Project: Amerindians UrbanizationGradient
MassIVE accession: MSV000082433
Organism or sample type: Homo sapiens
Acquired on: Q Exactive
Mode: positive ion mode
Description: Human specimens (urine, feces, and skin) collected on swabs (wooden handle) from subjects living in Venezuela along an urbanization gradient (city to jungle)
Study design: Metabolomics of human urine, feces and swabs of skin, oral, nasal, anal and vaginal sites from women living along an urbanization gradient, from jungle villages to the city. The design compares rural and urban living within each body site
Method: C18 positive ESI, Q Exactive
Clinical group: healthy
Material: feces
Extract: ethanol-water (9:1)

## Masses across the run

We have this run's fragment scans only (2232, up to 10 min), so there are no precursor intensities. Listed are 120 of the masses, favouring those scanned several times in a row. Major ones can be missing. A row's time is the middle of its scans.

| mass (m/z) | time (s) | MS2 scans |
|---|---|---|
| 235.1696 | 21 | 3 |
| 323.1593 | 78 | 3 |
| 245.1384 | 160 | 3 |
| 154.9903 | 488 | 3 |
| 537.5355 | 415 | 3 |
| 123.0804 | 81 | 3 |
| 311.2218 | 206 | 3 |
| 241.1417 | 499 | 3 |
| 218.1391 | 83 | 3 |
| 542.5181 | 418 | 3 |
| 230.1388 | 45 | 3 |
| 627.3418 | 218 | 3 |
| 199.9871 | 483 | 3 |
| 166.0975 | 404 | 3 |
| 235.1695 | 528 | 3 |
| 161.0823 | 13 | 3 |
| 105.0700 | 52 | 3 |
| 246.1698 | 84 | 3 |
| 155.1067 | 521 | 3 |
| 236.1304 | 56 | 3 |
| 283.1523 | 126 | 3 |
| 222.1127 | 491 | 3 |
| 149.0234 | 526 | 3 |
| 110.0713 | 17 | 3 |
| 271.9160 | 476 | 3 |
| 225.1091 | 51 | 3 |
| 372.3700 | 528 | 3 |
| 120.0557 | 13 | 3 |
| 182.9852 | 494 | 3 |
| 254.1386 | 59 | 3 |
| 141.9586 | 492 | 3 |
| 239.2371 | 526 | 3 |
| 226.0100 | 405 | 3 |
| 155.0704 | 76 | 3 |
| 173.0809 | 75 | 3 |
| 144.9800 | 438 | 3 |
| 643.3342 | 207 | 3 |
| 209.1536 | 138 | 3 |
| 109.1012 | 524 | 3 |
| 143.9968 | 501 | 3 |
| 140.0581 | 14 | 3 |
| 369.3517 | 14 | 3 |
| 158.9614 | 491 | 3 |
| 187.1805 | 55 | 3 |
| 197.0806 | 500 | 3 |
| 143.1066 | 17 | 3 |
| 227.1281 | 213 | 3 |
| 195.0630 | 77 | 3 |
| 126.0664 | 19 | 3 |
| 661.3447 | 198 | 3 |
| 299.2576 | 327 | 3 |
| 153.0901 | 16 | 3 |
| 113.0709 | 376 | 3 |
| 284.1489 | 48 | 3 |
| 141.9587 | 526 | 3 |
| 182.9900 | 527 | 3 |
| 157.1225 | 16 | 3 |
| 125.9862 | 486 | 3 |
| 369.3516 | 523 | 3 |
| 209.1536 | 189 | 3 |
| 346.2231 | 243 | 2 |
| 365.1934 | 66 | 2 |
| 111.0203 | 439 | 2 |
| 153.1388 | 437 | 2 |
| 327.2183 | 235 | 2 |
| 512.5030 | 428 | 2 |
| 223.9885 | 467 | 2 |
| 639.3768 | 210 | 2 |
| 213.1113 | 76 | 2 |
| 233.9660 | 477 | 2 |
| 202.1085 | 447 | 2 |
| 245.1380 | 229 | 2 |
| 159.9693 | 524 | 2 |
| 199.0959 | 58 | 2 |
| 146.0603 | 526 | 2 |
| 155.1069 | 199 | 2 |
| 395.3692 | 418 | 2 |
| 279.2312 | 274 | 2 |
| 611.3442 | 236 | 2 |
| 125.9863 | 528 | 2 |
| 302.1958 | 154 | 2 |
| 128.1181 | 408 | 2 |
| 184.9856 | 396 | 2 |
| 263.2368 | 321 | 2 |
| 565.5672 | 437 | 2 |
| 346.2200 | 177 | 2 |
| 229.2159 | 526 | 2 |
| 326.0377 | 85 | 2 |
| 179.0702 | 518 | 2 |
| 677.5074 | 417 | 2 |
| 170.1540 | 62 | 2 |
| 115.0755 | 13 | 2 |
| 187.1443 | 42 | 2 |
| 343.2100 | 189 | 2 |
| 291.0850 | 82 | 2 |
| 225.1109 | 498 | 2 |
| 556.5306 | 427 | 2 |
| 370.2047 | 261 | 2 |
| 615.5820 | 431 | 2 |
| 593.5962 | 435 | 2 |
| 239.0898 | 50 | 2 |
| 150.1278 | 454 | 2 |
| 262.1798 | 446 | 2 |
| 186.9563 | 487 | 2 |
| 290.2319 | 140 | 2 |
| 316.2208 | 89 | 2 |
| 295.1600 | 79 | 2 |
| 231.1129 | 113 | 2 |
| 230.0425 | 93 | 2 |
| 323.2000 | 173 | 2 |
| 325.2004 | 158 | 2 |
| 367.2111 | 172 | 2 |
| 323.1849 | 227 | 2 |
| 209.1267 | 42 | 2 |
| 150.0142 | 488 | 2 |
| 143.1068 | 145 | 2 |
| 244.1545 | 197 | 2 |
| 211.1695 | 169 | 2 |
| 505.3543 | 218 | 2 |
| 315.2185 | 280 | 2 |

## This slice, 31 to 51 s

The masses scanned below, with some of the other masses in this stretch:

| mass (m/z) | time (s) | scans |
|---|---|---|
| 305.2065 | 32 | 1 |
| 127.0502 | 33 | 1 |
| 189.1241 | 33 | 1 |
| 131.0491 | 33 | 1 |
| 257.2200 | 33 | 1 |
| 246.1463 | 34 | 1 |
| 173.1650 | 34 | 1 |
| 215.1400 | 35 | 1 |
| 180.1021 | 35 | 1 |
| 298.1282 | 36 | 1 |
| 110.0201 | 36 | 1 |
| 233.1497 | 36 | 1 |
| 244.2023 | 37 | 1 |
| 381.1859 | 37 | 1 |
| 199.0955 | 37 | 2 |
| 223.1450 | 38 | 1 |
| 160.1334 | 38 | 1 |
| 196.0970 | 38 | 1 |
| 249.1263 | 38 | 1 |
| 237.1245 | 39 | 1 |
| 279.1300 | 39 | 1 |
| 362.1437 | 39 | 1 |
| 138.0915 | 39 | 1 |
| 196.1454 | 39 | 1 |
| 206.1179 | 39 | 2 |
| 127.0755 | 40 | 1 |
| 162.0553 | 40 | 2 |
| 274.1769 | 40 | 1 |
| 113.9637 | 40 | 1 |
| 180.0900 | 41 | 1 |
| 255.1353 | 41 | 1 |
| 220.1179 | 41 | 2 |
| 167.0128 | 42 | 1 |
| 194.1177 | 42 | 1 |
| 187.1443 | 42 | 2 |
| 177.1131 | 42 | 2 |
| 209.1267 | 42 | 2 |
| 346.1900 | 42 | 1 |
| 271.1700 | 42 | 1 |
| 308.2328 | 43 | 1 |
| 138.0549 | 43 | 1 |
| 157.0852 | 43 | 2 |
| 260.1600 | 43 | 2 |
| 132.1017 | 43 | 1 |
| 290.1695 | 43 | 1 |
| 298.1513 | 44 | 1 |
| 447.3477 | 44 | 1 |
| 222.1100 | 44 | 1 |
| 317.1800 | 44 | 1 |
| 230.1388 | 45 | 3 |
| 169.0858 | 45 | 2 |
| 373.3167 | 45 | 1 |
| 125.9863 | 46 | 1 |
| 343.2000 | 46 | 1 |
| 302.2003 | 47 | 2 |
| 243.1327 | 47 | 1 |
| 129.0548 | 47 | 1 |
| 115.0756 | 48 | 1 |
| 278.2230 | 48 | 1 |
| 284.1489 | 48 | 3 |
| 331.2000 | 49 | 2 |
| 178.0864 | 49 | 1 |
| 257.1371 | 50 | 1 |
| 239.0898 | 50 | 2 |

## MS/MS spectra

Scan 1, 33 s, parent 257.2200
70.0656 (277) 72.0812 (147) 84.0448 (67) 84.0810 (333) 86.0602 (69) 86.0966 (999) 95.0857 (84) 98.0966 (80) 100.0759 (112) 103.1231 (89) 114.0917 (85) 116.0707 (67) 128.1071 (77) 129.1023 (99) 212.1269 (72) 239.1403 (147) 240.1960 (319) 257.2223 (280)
Assigned product ions: 86.0966 C5H12N+, 84.0810 C5H10N+. Ion C14H29N2O2+, likely [M+H]+ of C14H28N2O2; structure open.

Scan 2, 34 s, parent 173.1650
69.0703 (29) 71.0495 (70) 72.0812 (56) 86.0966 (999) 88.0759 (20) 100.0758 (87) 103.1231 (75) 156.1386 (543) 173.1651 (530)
Assigned product ions: 156.1386 C9H18NO+, 86.0966 C5H12N+. Ion C9H21N2O+, likely [M+H]+ of C9H20N2O; structure open. Class: Carboximidic acids and derivatives.
Possible structures for C9H20N2O [M+H]+ (probability): 0.11 N-(5-aminopentyl)butanamide, CCCC(=O)NCCCCCN (in silico) | 0.05 N-(5-aminopentyl)-2-methylpropanamide, CC(C)C(=O)NCCCCCN | 0.84 something else

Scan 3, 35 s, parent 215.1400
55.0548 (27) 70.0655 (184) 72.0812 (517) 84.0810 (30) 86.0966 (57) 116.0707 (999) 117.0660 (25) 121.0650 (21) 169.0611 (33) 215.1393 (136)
Marker ions: 72.0812 valine immonium, 70.0655 pyrrolinium (proline/pyrrolidine immonium). Valylproline, C10H18N2O3, [M+H]+, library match (level 2). SMILES CC(C)C(N)C(=O)N1CCCC1C(=O)O. Compound class: Organic acids and derivatives > Carboxylic acids and derivatives.

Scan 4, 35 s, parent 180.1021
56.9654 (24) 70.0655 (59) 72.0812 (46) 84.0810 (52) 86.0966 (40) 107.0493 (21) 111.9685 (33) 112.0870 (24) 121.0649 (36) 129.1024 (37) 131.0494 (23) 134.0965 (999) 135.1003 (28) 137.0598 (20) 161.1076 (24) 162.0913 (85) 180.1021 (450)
Assigned product ions: 162.0913 C10H12NO+, 134.0965 C9H12N+, 70.0655 C4H8N+. Composition C10H14NO2+; not identified further. Class: Carboxylic acids and derivatives.

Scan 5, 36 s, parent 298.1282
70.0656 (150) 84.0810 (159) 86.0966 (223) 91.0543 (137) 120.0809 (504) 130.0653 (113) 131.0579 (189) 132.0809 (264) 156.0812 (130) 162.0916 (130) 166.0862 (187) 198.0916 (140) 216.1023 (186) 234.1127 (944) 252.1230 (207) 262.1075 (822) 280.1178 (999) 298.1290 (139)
Assigned product ions: 280.1178 C14H18NO5+, 262.1075 C14H16NO4+, 234.1127 C13H16NO3+, 120.0809 C8H10N+. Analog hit: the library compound | O=CC(NC(Cc1ccccc1)C(=O)O)C(O)C(O)C(O)CO | [M+H]+ | delta -30.0106 | -CH2O. That gives C14H19NO6 ([M+H]+). Treat the relationship as a lead only.

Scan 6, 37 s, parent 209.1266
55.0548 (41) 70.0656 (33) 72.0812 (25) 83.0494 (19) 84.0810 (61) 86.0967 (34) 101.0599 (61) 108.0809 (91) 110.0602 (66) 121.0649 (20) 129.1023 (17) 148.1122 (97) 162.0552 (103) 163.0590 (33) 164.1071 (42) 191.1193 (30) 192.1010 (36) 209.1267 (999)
Mass differences fit NH3 to 192.1010. Fragments with one fitting formula: 148.1122 C10H14N+, 108.0809 C7H10N+, 86.0967 C5H12N+, 84.0810 C5H10N+, 55.0548 C4H7+. No confident formula. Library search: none.

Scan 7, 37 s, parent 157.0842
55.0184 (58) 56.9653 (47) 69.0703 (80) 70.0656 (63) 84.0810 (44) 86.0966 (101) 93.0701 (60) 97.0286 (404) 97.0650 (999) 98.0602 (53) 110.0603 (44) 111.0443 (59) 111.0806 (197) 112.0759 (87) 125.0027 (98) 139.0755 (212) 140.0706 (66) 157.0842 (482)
Fragments with one fitting formula: 93.0701 C7H9+. No confident formula. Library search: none.

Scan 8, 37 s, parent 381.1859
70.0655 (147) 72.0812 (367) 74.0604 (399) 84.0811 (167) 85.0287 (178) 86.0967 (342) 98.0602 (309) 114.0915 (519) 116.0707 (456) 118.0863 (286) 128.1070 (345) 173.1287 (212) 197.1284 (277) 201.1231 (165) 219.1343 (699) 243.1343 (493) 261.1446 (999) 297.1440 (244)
Mass differences fit C6H10O5 to 219.1343, C6H12O6 to 201.1231. Fragment formulas: 261.1446 C11H21N2O5+, 219.1343 C9H19N2O4+. Ion C15H29N2O9+, likely [M+H]+ of C15H28N2O9; structure open.

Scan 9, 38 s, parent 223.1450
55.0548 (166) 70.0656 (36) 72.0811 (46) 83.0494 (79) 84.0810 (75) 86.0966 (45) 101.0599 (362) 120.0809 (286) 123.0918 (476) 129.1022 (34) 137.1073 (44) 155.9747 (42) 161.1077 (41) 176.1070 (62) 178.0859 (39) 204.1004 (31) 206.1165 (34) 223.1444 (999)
Fragment formulas: 123.0918 C7H11N2+, 120.0809 C8H10N+, 101.0599 C5H9O2+. Ion formula probably C12H19N2O2+.

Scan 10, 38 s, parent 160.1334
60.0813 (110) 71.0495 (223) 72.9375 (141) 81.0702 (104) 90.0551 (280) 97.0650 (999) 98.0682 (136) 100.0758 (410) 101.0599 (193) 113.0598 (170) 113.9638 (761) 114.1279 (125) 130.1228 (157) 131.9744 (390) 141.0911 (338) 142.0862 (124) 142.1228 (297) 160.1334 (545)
Fragment formulas: 142.1228 C8H16NO+, 100.0758 C5H10NO+, 97.0650 C6H9O+, 90.0551 C3H8NO2+. Composition C8H18NO2+; not identified further.

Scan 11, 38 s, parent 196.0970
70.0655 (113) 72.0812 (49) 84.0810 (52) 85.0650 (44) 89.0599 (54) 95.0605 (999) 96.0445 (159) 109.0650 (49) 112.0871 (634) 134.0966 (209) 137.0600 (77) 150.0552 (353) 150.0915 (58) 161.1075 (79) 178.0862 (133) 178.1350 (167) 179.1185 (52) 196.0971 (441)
Mass differences fit H2O to 178.0862, C2H6O to 150.0552. Assigned ions: 178.0862 C10H12NO2+, 150.0552 C8H8NO2+, 137.0600 C8H9O2+, 134.0966 C9H12N+, 96.0445 C5H6NO+, 70.0655 C4H8N+. Ion C10H14NO3+, likely [M+H]+ of C10H13NO3; structure open.

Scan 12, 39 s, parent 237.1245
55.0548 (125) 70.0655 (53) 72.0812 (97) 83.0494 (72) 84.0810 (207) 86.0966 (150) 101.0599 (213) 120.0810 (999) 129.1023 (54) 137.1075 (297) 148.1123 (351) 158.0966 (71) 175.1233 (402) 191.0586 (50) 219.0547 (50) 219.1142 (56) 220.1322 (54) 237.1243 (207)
Ion C12H17N2O3+, likely [M+H]+ of C12H16N2O3; structure open.

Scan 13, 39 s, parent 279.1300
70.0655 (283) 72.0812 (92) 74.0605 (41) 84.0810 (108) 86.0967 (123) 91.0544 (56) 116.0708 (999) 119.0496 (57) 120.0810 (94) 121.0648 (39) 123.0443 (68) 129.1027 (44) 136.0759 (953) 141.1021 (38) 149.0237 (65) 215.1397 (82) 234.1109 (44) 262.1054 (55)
Fragments with one fitting formula: 120.0810 C8H10N+, 116.0708 C5H10NO2+, 86.0967 C5H12N+, 84.0810 C5H10N+, 70.0655 C4H8N+. Formula candidates: C9H19N4O6+ 0.31. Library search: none.

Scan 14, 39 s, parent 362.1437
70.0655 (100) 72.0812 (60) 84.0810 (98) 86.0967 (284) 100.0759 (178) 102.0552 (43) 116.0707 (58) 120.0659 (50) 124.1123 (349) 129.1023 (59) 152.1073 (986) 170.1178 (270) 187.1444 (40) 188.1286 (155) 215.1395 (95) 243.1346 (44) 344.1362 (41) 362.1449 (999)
Fragments with one fitting formula: 124.1123 C8H14N+, 86.0967 C5H12N+, 84.0810 C5H10N+, 72.0812 C4H10N+, 70.0655 C4H8N+. No confident formula. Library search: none.

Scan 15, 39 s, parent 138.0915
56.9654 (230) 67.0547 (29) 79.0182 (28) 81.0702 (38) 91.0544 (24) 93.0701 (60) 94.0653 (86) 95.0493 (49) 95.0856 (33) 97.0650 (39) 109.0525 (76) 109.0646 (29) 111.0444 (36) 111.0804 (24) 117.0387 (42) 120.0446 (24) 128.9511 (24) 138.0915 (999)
Mass differences fit HCN to 111.0804, HNCO to 95.0856, CH3NO to 93.0701, C3H9N to 79.0182. Fragments: 97.0650 C6H9O+, 95.0856 C7H11+, 95.0493 C6H7O+, 94.0653 C6H8N+, 93.0701 C7H9+, 81.0702 C6H9+. Ion C8H12NO+, likely [M+H]+ of C8H11NO; structure open.

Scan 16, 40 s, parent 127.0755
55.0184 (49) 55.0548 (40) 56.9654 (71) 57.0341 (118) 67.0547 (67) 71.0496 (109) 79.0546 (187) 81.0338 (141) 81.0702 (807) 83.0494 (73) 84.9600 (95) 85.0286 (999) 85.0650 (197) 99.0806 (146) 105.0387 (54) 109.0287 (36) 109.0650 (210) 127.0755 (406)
Fragments: 85.0286 C4H5O2+, 81.0702 C6H9+. Composition C7H11O2+; not identified further.

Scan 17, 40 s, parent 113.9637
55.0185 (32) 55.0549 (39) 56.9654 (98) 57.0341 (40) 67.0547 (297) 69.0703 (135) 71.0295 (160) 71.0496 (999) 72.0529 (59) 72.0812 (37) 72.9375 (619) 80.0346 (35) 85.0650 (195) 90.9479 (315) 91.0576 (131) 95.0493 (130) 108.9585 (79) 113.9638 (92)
No confident formula. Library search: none.

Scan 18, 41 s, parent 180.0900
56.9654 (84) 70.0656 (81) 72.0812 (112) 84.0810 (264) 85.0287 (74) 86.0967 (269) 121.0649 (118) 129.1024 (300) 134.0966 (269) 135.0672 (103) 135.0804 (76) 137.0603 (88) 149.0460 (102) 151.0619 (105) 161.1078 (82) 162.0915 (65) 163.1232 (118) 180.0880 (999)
Fragments with one fitting formula: 134.0966 C9H12N+, 86.0967 C5H12N+, 84.0810 C5H10N+, 72.0812 C4H10N+, 70.0656 C4H8N+. No confident formula. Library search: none.

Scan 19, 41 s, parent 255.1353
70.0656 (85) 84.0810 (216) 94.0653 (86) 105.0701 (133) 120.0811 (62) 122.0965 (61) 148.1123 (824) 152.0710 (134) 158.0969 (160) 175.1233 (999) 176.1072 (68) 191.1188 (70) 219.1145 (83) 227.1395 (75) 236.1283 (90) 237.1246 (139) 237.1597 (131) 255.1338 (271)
Mass differences fit H2O to 237.1246. Tentatively pyrraline, NC(CCCCn1c(C=O)ccc1CO)C(=O)O or a related isomer (C12H18N2O4, [M+H]+).
Possible structures for C12H18N2O4 [M+H]+ (probability): 0.35 pyrraline, NC(CCCCn1c(C=O)ccc1CO)C(=O)O | 0.65 something else

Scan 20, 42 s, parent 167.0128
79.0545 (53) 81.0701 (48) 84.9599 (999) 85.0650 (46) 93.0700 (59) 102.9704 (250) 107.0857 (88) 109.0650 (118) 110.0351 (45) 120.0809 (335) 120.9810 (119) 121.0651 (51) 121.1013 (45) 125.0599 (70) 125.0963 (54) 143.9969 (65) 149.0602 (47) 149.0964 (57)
Likely calcium adduct ion: CaC5H7N2O2+. A better scan would help confirm this.

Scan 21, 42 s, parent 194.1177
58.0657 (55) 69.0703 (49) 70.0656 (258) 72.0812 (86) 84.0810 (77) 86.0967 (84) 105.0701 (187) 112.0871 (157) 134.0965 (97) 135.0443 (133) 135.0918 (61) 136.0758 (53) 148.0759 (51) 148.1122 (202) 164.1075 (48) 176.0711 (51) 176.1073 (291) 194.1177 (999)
Composition C11H16NO2+; not identified further.

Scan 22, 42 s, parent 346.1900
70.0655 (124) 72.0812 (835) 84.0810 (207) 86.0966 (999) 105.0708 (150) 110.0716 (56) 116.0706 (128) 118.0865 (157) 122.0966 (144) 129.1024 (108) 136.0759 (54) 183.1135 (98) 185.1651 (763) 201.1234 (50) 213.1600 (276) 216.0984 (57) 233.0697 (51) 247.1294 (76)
Fragments with one fitting formula: 118.0865 C5H12NO2+, 105.0708 C8H9+, 86.0966 C5H12N+, 84.0810 C5H10N+, 72.0812 C4H10N+. No confident formula. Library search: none.

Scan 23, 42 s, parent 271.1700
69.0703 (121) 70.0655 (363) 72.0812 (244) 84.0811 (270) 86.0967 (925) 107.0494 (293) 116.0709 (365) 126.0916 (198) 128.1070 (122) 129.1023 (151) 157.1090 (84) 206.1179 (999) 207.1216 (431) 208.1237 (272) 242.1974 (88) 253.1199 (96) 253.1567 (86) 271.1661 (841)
Fragments with one fitting formula: 86.0967 C5H12N+, 84.0811 C5H10N+, 72.0812 C4H10N+, 70.0655 C4H8N+, 69.0703 C5H9+. No confident formula. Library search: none.

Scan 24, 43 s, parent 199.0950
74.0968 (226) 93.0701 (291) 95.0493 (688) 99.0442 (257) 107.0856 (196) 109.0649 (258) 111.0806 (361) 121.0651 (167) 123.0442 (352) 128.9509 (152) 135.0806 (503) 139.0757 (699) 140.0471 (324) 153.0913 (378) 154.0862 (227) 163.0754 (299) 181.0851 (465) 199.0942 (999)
Mass differences fit H2O to 181.0851. Fragments with one fitting formula: 107.0856 C8H11+, 93.0701 C7H9+. No confident formula. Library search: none.

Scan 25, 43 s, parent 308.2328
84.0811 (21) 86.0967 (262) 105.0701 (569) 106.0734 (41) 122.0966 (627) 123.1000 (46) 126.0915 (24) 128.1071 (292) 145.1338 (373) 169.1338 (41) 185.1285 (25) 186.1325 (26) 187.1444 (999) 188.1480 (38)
Fragments with one fitting formula: 122.0966 C8H12N+, 105.0701 C8H9+, 86.0967 C5H12N+. Formula candidates: C17H30N3O2+ 0.30. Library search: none.

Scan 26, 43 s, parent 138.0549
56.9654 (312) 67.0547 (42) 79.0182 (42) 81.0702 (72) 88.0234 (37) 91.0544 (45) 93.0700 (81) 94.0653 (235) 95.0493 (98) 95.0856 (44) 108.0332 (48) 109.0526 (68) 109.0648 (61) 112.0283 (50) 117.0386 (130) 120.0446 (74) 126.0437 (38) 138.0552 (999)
Mass differences fit H2O to 120.0446, HNCO to 95.0493, CO2 to 94.0653. Fragments: 120.0446 C7H6NO+, 95.0493 C6H7O+, 94.0653 C6H8N+, 67.0547 C5H7+. Composition C7H8NO2+; not identified further.

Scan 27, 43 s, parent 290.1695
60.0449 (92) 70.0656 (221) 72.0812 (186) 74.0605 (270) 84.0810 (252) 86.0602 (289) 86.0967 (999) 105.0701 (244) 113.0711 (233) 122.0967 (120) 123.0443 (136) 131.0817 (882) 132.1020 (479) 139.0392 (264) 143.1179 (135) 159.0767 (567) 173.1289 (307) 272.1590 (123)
Fragments: 173.1289 C8H17N2O2+, 159.0767 C6H11N2O3+, 132.1020 C6H14NO2+, 131.0817 C5H11N2O2+, 86.0967 C5H12N+, 86.0602 C4H8NO+. Ion C12H24N3O5+, likely [M+H]+ of C12H23N3O5; structure open. Class: Carboxylic acids and derivatives.
Possible structures for C12H23N3O5 [M+H]+ (probability): 0.14 Gly-Thr-Leu, CC(C)CC(NC(=O)C(NC(=O)CN)C(C)O)C(=O)O | 0.03 Gly-Thr-Ile, CCC(C)C(NC(=O)C(NC(=O)CN)C(C)O)C(=O)O | 0.83 something else

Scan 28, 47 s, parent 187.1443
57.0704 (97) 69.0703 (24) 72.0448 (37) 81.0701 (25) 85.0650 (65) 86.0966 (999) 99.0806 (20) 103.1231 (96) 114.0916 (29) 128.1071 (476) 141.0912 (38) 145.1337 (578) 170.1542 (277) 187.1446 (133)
Tentative: N-(5-acetamidopentyl)acetamide (C9H18N2O2, [M+H]+), CC(=O)NCCCCCNC(C)=O, or a close isomer.

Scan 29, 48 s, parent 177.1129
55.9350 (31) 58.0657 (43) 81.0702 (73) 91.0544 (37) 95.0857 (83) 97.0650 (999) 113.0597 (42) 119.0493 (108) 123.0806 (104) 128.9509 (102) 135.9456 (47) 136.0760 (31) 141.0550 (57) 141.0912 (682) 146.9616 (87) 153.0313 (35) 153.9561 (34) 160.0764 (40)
Ion C8H17O4+, likely [M+H]+ of C8H16O4; structure open.
Possible structures for C8H16O4 [M+H]+ (probability): 0.18 CC(O)C1(O)CCC(O)OC1C (in silico) | 0.04 2,3-Dihydropyrenophorolic acid, CC(O)CCC(O)CCC(=O)O | 0.78 something else

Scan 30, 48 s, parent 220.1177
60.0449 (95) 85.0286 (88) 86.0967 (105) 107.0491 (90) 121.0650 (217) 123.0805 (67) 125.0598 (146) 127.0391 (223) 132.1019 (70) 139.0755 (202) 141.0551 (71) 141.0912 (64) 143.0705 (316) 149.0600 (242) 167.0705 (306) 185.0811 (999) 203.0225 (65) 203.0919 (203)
Composition C9H18NO5+; not identified further.

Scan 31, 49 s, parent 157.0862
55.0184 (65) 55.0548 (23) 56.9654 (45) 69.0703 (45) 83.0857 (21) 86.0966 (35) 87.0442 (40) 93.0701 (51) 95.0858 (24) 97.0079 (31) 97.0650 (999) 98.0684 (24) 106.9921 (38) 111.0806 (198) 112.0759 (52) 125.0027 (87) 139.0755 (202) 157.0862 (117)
Assigned ions: 139.0755 C8H11O2+, 111.0806 C7H11O+, 97.0650 C6H9O+, 93.0701 C7H9+, 69.0703 C5H9+, 55.0184 C3H3O+. Composition C8H13O3+; not identified further.

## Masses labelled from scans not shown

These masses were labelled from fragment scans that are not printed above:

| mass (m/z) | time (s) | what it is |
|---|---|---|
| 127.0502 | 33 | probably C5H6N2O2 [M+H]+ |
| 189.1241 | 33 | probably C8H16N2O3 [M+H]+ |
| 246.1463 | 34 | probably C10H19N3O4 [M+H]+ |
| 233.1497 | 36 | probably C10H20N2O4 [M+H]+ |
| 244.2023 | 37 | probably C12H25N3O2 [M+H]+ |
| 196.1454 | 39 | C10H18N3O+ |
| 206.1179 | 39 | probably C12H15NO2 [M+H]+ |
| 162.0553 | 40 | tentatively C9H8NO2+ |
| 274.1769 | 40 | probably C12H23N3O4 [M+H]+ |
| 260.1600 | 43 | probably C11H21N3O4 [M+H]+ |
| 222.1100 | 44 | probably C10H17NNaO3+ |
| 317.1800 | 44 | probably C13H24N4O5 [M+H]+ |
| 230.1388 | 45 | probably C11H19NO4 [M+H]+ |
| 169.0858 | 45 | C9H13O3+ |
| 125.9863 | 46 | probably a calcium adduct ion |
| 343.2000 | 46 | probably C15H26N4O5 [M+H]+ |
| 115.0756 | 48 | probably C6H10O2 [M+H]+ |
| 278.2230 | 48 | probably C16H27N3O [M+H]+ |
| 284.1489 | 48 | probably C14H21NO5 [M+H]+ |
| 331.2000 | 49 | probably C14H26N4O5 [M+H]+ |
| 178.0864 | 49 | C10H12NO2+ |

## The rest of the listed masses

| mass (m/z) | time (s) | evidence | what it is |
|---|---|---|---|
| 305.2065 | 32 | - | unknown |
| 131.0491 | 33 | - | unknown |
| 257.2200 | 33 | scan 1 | probably C14H28N2O2 [M+H]+ |
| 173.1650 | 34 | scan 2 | probably C9H20N2O [M+H]+ |
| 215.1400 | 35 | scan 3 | putatively Valylproline, C10H18N2O3 [M+H]+ |
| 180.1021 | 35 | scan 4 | C10H14NO2+ |
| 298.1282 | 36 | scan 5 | probably C14H19NO6 [M+H]+ |
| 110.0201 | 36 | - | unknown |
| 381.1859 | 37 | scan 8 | probably C15H28N2O9 [M+H]+ |
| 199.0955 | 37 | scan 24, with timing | probably [M+Na]+ of the molecule that gives 177.1131 (C8H16O4) |
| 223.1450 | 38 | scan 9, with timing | probably [M+NH4]+ of the molecule that gives 206.1179 (C12H15NO2) |
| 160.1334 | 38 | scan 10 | C8H18NO2+ |
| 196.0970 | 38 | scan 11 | probably C10H13NO3 [M+H]+ |
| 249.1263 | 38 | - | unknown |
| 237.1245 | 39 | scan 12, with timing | probably [M+H-H2O]+ of the molecule that gives 255.1353 (tentatively pyrraline or an isomer) |
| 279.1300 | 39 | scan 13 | unknown |
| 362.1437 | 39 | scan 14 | unknown |
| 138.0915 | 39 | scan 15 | probably C8H11NO [M+H]+ |
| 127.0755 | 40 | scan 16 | C7H11O2+ |
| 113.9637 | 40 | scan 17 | unknown |
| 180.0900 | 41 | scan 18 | unknown |
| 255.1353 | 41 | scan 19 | tentatively pyrraline or an isomer, C12H18N2O4 [M+H]+ |
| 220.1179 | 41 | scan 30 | C9H18NO5+ |
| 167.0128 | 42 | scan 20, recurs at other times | probably a calcium adduct ion (perhaps background, or a peak's tail) |
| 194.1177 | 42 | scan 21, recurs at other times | C11H16NO2+ (perhaps background, or a peak's tail) |
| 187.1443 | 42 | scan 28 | tentatively N-(5-acetamidopentyl)acetamide or an isomer, C9H18N2O2 [M+H]+ |
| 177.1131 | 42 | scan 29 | probably C8H16O4 [M+H]+ |
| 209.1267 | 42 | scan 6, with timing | probably [M+Na]+ of the molecule that gives 187.1443 (tentatively N-(5-acetamidopentyl)acetamide or an isomer) |
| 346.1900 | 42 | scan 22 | unknown |
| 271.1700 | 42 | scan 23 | unknown |
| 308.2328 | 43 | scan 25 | unknown |
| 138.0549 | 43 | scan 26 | probably C7H8NO2+ |
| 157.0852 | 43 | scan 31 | C8H13O3+ |
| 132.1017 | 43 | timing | probably [M+NH4]+ of the molecule that gives 115.0756 (C6H10O2) |
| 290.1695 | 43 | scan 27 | probably C12H23N3O5 [M+H]+ |
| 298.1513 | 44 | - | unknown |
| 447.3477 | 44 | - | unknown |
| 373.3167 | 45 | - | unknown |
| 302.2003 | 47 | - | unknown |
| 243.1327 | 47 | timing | probably [M+H-NH3]+ of the molecule that gives 260.1600 (C11H21N3O4) |
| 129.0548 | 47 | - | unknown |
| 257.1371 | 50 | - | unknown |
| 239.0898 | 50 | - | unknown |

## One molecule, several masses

- At 39 s, 2 masses probably come from one molecule, C12H15NO2: 206.1179 [M+H]+ and 223.1450 [M+NH4]+.
- At 41 s, 2 masses probably come from one molecule, tentatively pyrraline or an isomer (C12H18N2O4): 255.1353 [M+H]+ and 237.1245 [M+H-H2O]+.
- At 42 s, 2 masses probably come from one molecule, tentatively N-(5-acetamidopentyl)acetamide or an isomer (C9H18N2O2): 187.1443 [M+H]+ and 209.1267 [M+Na]+.
- At 42 s, 2 masses probably come from one molecule, C8H16O4: 177.1131 [M+H]+ and 199.0955 [M+Na]+.
- At 43 s, 2 masses probably come from one molecule, C11H21N3O4: 260.1600 [M+H]+ and 243.1327 [M+H-NH3]+.
- At 48 s, 2 masses probably come from one molecule, C6H10O2: 115.0756 [M+H]+ and 132.1017 [M+NH4]+.